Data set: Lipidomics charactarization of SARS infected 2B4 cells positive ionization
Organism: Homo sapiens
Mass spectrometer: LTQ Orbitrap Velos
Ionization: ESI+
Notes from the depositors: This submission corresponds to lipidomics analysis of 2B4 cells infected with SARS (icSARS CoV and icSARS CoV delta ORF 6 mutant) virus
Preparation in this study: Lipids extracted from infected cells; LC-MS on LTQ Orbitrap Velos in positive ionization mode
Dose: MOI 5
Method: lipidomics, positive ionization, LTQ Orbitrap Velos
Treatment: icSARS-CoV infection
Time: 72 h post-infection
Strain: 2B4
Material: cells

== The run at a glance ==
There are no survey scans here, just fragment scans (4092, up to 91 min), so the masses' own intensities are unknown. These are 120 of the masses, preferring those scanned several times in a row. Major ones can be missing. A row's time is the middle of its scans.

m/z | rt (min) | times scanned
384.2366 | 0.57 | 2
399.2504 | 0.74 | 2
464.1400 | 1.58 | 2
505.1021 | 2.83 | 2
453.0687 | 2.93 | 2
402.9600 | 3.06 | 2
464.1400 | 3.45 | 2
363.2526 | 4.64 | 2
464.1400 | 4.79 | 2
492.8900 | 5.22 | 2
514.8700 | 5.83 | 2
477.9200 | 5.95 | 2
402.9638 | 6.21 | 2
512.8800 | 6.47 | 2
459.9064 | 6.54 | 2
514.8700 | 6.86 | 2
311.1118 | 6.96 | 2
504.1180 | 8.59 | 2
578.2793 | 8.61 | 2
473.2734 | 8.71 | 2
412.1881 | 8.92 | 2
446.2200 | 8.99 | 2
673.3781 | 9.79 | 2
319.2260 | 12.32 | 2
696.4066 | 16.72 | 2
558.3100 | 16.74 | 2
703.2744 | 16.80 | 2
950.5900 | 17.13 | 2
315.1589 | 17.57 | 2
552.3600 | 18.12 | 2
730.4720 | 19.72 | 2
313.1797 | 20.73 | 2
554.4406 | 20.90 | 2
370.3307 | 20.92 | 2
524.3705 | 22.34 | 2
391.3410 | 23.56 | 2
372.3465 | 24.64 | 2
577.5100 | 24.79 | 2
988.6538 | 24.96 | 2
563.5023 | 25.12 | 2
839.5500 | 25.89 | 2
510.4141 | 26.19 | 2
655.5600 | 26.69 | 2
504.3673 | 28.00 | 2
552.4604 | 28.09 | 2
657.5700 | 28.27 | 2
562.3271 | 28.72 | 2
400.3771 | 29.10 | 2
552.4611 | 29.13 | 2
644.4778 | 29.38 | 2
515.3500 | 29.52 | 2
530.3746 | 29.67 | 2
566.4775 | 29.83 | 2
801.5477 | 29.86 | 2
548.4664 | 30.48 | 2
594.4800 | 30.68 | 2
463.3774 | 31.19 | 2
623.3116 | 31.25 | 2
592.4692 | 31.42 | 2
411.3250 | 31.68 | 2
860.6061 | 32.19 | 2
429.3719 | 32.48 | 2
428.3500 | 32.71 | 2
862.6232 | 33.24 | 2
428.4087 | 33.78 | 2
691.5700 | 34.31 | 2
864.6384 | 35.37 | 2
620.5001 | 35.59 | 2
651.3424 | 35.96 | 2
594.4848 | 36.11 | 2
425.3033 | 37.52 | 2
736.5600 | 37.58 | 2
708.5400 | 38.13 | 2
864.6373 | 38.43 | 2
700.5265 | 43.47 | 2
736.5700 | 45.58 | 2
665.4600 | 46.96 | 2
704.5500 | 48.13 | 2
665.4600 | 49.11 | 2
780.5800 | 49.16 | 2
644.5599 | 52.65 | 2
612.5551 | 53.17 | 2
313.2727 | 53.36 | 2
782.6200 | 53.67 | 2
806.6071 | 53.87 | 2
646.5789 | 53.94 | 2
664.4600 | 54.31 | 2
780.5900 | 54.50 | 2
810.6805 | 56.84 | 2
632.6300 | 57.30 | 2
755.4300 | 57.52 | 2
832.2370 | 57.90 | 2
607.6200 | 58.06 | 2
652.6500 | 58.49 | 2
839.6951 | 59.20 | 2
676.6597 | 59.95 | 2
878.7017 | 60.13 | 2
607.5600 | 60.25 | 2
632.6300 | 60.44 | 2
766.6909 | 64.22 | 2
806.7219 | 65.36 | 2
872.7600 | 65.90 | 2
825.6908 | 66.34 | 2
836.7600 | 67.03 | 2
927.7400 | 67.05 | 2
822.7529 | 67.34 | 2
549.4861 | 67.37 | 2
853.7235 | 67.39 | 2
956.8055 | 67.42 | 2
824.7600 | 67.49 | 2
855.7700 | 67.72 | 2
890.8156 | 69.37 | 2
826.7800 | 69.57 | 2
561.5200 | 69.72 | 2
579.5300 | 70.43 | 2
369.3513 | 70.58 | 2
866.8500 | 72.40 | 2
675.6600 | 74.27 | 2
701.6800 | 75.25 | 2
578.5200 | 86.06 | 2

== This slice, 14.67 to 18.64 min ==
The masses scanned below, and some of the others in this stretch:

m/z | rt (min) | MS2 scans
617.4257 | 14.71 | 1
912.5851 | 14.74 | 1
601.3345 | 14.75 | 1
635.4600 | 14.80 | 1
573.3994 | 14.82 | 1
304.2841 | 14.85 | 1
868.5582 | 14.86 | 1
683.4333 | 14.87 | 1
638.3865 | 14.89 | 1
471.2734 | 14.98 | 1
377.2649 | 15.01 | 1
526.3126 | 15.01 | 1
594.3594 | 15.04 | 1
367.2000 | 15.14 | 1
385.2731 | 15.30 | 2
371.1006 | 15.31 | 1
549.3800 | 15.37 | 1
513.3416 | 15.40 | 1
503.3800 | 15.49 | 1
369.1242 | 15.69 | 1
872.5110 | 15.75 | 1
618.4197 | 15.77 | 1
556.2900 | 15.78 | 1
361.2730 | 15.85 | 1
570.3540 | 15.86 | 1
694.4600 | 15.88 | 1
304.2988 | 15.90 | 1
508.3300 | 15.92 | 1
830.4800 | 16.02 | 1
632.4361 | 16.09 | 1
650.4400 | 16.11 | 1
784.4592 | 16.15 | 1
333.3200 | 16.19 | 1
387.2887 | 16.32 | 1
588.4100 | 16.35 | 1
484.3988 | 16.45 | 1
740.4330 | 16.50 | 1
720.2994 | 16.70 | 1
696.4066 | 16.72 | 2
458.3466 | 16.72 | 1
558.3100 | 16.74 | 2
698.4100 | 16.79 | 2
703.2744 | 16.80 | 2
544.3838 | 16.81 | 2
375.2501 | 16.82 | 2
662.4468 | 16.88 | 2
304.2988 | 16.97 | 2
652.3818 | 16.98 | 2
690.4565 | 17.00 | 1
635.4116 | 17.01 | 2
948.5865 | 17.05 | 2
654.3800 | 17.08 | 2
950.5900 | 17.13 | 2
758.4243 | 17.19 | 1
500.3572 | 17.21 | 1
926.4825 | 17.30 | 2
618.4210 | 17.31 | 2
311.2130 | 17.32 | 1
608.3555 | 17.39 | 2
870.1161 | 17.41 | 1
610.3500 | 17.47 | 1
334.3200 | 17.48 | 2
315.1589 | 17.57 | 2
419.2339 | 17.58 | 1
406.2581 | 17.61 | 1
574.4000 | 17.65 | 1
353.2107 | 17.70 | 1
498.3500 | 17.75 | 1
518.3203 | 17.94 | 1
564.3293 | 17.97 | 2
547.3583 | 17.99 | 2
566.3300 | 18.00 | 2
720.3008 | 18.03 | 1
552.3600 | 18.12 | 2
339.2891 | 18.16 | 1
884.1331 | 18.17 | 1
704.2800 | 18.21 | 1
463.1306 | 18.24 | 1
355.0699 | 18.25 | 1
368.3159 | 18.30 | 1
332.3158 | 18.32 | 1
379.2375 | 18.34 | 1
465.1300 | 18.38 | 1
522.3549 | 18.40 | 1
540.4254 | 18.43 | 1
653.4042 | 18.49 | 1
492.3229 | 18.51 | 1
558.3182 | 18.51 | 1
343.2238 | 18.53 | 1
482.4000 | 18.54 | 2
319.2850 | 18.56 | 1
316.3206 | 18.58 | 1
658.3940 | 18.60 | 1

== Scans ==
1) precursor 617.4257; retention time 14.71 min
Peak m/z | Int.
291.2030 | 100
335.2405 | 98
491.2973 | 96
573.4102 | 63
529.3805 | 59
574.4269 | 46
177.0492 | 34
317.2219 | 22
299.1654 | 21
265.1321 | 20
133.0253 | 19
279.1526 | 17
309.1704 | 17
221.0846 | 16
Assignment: The ion is C33H61O10+. A better scan would help confirm this. Some main peaks are unassigned, so the spectrum may be mixed.

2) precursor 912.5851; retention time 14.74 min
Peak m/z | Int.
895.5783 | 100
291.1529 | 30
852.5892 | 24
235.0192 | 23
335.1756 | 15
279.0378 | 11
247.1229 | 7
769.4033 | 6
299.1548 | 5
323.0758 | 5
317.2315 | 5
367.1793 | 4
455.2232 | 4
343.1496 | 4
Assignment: Ion formula probably C45H86NO17+. A better scan would help confirm this.

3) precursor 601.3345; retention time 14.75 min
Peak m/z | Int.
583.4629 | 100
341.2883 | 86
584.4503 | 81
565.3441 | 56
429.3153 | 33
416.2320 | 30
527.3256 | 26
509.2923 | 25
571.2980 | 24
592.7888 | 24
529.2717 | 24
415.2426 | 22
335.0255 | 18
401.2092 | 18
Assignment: Ion formula probably C27H54O12P+. A better scan would help confirm this. Some main peaks are unassigned, so the spectrum may be mixed.

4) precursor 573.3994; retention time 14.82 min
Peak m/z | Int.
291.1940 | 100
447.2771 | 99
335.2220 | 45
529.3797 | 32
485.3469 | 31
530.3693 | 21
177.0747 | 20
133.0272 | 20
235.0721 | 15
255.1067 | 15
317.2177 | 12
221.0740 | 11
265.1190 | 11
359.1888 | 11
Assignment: Ion formula probably C31H57O9+. A better scan would help confirm this. Some main peaks are unassigned, so the spectrum may be mixed.

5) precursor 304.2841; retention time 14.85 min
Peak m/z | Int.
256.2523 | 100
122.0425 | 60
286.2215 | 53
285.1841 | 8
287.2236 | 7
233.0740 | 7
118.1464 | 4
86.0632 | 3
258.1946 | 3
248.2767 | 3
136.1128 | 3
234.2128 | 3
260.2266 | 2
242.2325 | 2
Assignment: The ion is C17H38NO3+. A better scan would help confirm this. Some main peaks are unassigned, so the spectrum may be mixed.

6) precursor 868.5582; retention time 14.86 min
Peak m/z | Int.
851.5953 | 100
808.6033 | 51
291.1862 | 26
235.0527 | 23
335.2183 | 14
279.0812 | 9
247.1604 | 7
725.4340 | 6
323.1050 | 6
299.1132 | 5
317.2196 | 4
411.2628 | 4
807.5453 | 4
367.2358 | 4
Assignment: The ion is C43H82NO16+. A better scan would help confirm this. Some main peaks are unassigned, so the spectrum may be mixed.

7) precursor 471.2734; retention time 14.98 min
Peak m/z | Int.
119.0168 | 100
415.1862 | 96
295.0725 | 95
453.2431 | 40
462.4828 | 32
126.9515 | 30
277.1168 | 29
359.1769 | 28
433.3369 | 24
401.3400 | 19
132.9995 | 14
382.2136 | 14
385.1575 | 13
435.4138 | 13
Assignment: Ion formula probably C28H39O6+. A better scan would help confirm this. Some main peaks are unassigned, so the spectrum may be mixed.

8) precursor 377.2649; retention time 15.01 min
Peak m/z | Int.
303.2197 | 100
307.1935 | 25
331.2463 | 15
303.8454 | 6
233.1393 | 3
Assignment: Ion formula probably C21H38NaO4+. A better scan would help confirm this. Some main peaks are unassigned, so the spectrum may be mixed.

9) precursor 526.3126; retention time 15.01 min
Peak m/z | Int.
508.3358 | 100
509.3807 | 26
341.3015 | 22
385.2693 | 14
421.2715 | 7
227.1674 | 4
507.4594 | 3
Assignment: Ion formula probably C24H49NO9P+. Some main peaks are unassigned, so the spectrum may be mixed.

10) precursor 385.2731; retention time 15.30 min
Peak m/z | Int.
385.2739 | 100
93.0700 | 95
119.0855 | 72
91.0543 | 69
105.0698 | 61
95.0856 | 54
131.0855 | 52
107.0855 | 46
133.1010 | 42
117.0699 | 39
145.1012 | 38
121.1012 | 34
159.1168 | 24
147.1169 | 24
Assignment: The ion is C25H37O3+. Confidence 1.00.
Peak formulas, by exact mass: 385.2739 = C25H37O3+ precursor; 159.1168 = C12H15+; 147.1169 = C11H15+; 145.1012 = C11H13+; 133.1010 = C10H13+; 131.0855 = C10H11+; 121.1012 = C9H13+; 119.0855 = C9H11+; 117.0699 = C9H9+; 107.0855 = C8H11+; 105.0698 = C8H9+; 95.0856 = C7H11+; 93.0700 = C7H9+; 91.0543 = C7H7+

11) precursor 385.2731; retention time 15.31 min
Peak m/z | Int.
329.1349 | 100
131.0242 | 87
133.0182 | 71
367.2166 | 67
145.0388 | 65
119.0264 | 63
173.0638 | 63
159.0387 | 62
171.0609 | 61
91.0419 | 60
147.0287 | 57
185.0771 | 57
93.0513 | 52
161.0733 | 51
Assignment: The ion is C25H37O3+. A better scan would help confirm this. Some main peaks are unassigned, so the spectrum may be mixed.

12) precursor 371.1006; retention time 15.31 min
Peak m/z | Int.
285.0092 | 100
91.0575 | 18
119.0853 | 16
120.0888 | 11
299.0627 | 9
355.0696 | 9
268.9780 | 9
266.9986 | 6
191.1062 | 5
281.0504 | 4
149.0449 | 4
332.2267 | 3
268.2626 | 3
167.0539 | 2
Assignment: Likely siloxane background ion. A better scan would help confirm this. Confidence 0.93.

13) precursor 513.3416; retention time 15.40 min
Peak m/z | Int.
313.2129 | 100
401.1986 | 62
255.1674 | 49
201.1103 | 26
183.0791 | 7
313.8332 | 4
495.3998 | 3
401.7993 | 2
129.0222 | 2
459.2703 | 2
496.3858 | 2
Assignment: Ion formula probably C28H49O8+. A better scan would help confirm this. Some main peaks are unassigned, so the spectrum may be mixed.

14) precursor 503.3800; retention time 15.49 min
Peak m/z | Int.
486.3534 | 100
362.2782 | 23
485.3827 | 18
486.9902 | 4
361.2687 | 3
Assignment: Precursor loses NH3 to 486.3534. Candidate ion formulas, none certain: C25H51N4O6+ 0.62; C28H52N2NaO4+ 0.16.

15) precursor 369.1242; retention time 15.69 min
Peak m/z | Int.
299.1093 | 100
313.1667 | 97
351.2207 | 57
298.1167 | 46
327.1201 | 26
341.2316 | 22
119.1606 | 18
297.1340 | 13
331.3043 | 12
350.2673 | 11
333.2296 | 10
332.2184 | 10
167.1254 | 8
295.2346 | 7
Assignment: The ion is C21H22O4P+. A better scan would help confirm this. Some main peaks are unassigned, so the spectrum may be mixed.

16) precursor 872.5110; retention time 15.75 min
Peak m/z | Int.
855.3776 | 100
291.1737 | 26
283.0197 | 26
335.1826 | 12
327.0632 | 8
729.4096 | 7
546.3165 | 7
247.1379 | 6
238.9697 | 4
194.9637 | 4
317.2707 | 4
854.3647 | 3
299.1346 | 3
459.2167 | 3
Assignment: Ion formula probably C48H74NO13+. A better scan would help confirm this. Some main peaks are unassigned, so the spectrum may be mixed.

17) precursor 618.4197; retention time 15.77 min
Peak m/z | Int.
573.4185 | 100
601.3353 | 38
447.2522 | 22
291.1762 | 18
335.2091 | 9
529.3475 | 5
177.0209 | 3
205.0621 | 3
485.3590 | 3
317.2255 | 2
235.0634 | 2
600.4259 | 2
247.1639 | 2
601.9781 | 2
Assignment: The ion is C32H60NO10+. A better scan would help confirm this.

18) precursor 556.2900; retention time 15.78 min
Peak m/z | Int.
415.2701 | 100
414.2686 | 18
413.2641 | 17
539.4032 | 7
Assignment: Precursor loses C2H8NO4P to 415.2701. Candidate ion formulas, none certain: C26H47NNaO8S+ 0.33.

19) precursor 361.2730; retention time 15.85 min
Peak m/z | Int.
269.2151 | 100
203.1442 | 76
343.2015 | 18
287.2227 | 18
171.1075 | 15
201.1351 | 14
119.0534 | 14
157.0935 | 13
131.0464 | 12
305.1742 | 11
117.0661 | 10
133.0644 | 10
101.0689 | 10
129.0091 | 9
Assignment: Ion formula probably C23H37O3+. Some main peaks are unassigned, so the spectrum may be mixed.

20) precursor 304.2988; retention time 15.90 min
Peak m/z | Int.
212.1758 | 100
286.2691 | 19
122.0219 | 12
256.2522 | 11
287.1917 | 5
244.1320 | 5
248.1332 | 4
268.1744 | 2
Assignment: The ion is C21H38N+. A better scan would help confirm this. Some main peaks are unassigned, so the spectrum may be mixed.

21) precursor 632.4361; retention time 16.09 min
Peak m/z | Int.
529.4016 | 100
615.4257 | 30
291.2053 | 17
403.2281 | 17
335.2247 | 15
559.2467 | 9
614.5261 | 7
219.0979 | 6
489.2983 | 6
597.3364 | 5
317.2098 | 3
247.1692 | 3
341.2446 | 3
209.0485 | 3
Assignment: Ion formula probably C33H62NO10+. A better scan would help confirm this.

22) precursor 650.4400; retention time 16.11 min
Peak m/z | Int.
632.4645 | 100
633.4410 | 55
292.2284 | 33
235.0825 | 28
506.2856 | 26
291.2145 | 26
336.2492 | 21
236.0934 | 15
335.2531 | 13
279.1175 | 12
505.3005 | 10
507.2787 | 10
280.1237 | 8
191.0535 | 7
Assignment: Ion formula probably C40H60NO6+. A better scan would help confirm this.

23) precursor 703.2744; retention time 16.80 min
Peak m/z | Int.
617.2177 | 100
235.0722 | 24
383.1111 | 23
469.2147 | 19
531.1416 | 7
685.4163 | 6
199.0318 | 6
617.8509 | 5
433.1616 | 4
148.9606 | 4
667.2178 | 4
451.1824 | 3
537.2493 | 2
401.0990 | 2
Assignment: Ion C37H43ClF3N2O6+; neutral C37H42ClF3N2O6, RDBE 16; structure open.
Peak formulas, by exact mass: 617.2177 = C36H33ClF3N2O2+

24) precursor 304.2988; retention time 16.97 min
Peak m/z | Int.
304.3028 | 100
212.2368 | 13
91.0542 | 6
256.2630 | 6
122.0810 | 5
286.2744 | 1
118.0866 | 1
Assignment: Small ions: 91.0542 C7H7+. Commonly read as 91.0542 (benzyl or tropylium), though other structures fit.

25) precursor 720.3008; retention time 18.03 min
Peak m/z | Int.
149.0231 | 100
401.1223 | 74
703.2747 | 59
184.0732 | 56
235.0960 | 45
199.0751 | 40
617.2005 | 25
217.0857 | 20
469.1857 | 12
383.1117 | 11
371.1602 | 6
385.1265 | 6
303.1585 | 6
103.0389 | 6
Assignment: Precursor loses NH3 to 703.2747. Candidate ion formulas, none certain: C39H46NO12+ 0.67. If right, neutral C39H42O12, [M+NH4]+. Under C39H46NO12+: fragments: 703.2747 C39H43O12+, 617.2005 C34H33O11+, 469.1857 C26H29O8+, 401.1223 C21H21O8+, 385.1265 C21H21O7+, 383.1117 C21H19O7+, 303.1585 C18H23O4+, 235.0960 C13H15O4+, 217.0857 C13H13O3+, 199.0751 C13H11O2+, 149.0231 C8H5O3+, 103.0389 C4H7O3+.

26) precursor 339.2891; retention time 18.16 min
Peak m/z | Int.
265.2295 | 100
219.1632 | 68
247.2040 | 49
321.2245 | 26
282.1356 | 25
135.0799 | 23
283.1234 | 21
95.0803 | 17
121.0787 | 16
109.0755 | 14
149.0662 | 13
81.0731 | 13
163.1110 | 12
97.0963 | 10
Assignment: The ion is C21H39O3+. A better scan would help confirm this. Some main peaks are unassigned, so the spectrum may be mixed.

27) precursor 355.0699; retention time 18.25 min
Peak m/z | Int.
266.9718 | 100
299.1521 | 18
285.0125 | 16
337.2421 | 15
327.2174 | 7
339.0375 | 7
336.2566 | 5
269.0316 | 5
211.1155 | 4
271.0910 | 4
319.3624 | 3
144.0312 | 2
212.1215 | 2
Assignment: Likely siloxane background ion. A better scan would help confirm this. Confidence 0.93.

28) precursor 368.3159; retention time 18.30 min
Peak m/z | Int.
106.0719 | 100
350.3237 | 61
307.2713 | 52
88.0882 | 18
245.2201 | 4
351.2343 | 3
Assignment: Ion formula probably C22H42NO3+. A better scan would help confirm this. Some main peaks are unassigned, so the spectrum may be mixed.

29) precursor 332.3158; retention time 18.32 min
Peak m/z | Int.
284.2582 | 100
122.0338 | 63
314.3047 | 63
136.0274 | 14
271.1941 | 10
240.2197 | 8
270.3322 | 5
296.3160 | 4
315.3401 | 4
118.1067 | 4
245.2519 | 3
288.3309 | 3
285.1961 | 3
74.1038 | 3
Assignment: Ion formula probably C19H42NO3+. A better scan would help confirm this. Confidence 0.71.
Peak formulas, by exact mass: 314.3047 = C19H40NO2+ loss of H2O; 284.2582 = C17H34NO2+

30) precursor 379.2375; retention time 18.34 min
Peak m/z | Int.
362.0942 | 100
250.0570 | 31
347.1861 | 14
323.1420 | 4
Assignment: Ion formula probably C24H31N2O2+. A better scan would help confirm this. Some main peaks are unassigned, so the spectrum may be mixed.

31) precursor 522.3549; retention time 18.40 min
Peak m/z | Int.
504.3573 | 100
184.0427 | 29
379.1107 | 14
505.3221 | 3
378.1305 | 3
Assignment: The ion is C26H53NO7P+. A better scan would help confirm this. Some main peaks are unassigned, so the spectrum may be mixed.

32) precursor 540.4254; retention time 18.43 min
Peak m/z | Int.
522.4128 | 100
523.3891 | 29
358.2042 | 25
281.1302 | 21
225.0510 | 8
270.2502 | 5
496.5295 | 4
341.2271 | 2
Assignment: The ion is C31H58NO6+. A better scan would help confirm this. Confidence 0.93.
Peak formulas, by exact mass: 522.4128 = C31H56NO5+ loss of H2O

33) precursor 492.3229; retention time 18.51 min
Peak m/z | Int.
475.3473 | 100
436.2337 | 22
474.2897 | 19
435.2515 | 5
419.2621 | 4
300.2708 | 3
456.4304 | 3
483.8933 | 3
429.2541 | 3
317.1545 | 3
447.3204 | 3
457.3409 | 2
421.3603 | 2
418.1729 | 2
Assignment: Ion formula probably C28H47NO4P+. Another ion of the same compound would help confirm this. Some main peaks are unassigned, so the spectrum may be mixed.

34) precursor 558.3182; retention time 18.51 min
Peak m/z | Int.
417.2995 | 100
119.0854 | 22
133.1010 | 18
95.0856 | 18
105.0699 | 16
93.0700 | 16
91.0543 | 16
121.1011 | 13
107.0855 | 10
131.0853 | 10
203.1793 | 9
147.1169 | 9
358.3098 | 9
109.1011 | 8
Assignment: The ion is C28H49NO8P+. Confidence 1.00.
Peak formulas, by exact mass: 417.2995 = C26H41O4+ loss of C2H8NO4P; 358.3098 = C24H40NO+; 203.1793 = C15H23+; 147.1169 = C11H15+; 133.1010 = C10H13+; 131.0853 = C10H11+; 121.1011 = C9H13+; 119.0854 = C9H11+; 109.1011 = C8H13+; 107.0855 = C8H11+; 105.0699 = C8H9+; 95.0856 = C7H11+; 93.0700 = C7H9+; 91.0543 = C7H7+

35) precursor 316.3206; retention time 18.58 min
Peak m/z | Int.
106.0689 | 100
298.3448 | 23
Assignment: Ion formula probably C19H42NO2+.

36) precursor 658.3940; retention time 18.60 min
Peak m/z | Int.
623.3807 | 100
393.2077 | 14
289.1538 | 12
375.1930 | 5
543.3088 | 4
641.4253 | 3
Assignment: The ion is C37H56NO9+. A better scan would help confirm this. Confidence 0.90.
Peak formulas, by exact mass: 623.3807 = C37H53NO7+•

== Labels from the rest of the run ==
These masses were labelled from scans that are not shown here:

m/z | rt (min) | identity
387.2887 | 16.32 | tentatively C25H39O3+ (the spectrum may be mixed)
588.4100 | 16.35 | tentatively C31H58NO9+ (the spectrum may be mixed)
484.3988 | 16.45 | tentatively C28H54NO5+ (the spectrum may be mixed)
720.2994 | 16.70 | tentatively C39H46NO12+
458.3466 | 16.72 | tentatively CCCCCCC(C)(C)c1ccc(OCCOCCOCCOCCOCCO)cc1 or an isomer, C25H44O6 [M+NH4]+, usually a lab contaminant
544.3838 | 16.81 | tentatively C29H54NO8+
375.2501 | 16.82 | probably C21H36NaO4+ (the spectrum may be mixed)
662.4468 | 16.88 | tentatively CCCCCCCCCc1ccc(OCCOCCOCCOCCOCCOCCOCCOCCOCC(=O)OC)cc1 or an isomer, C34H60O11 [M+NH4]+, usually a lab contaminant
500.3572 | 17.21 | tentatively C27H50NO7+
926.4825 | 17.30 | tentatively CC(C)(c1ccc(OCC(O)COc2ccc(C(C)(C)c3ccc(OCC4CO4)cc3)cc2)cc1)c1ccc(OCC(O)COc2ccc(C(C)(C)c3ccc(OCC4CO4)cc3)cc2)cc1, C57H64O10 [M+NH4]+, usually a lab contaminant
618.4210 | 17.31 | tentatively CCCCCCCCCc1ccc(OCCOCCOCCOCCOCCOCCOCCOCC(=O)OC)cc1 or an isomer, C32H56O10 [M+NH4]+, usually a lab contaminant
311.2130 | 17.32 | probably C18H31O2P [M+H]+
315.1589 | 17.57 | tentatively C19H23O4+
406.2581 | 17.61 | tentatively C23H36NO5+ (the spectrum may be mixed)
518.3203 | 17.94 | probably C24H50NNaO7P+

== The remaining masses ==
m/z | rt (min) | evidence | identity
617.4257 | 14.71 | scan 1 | probably C33H61O10+ (the spectrum may be mixed)
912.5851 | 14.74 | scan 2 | tentatively C45H86NO17+
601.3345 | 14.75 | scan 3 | tentatively C27H54O12P+ (the spectrum may be mixed)
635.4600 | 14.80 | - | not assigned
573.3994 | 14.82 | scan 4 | tentatively C31H57O9+ (the spectrum may be mixed)
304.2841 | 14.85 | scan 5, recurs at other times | probably C17H38NO3+ (the spectrum may be mixed) (perhaps background, or a peak's tail)
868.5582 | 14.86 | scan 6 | probably C43H82NO16+ (the spectrum may be mixed)
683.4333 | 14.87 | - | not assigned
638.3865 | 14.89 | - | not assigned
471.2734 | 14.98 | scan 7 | tentatively C28H39O6+ (the spectrum may be mixed)
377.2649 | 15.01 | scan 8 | tentatively C21H38NaO4+ (the spectrum may be mixed)
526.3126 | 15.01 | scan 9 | tentatively C24H49NO9P+ (the spectrum may be mixed)
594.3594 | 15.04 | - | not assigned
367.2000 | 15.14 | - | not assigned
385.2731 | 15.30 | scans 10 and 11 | C25H37O3+
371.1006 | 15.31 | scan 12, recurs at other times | probably a siloxane background ion (perhaps background, or a peak's tail)
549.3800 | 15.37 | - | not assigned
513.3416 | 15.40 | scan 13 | tentatively C28H49O8+ (the spectrum may be mixed)
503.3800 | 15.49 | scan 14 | not assigned
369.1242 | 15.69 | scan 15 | probably C21H22O4P+ (the spectrum may be mixed)
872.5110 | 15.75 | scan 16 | tentatively C48H74NO13+ (the spectrum may be mixed)
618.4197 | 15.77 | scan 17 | probably C32H60NO10+
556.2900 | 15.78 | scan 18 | not assigned
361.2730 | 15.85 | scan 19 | tentatively C23H37O3+ (the spectrum may be mixed)
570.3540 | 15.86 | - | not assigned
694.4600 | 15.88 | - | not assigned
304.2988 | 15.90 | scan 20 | probably C21H38N+ (the spectrum may be mixed)
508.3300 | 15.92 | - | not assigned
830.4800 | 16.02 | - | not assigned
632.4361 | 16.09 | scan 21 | tentatively C33H62NO10+
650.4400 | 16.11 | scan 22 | tentatively C40H60NO6+
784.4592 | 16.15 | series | likely an ethoxylated polymer, in a series with steps of C2H4O
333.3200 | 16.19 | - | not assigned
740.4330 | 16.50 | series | likely an ethoxylated polymer, in a series with steps of C2H4O
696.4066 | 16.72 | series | likely an ethoxylated polymer, in a series with steps of C2H4O
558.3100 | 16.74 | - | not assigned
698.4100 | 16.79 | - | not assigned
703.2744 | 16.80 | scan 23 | C37H43ClF3N2O6+
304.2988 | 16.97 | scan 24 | not assigned
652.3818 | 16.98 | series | likely an ethoxylated polymer, in a series with steps of C2H4O
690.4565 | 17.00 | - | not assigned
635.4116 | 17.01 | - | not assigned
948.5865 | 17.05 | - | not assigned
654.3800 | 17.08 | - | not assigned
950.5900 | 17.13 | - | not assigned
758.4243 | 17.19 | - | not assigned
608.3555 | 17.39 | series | likely an ethoxylated polymer, in a series with steps of C2H4O
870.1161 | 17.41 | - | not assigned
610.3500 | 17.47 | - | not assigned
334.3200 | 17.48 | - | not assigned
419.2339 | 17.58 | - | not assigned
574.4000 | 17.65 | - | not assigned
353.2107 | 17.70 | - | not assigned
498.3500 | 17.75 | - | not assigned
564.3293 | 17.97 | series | likely an ethoxylated polymer, in a series with steps of C2H4O
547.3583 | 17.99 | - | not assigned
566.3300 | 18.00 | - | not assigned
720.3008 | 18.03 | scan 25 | not assigned
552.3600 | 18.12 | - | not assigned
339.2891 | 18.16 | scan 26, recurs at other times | probably C21H39O3+ (the spectrum may be mixed) (perhaps background, or a peak's tail)
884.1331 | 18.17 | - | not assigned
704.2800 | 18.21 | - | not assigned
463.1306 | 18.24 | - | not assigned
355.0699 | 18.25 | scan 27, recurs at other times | probably a siloxane background ion (perhaps background, or a peak's tail)
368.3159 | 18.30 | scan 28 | tentatively C22H42NO3+ (the spectrum may be mixed)
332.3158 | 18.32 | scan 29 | tentatively C19H42NO3+
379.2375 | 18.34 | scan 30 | tentatively C24H31N2O2+ (the spectrum may be mixed)
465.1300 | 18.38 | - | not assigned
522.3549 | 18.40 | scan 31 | probably C26H53NO7P+ (the spectrum may be mixed)
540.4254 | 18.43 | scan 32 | probably C31H58NO6+
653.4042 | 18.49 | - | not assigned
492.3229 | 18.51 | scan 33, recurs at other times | tentatively C28H47NO4P+ (the spectrum may be mixed) (perhaps background, or a peak's tail)
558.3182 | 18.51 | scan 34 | C28H49NO8P+
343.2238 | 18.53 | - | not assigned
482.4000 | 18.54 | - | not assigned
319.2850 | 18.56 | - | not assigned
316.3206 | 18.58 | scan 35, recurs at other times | tentatively C19H42NO2+ (perhaps background, or a peak's tail)
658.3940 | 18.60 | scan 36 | probably C37H56NO9+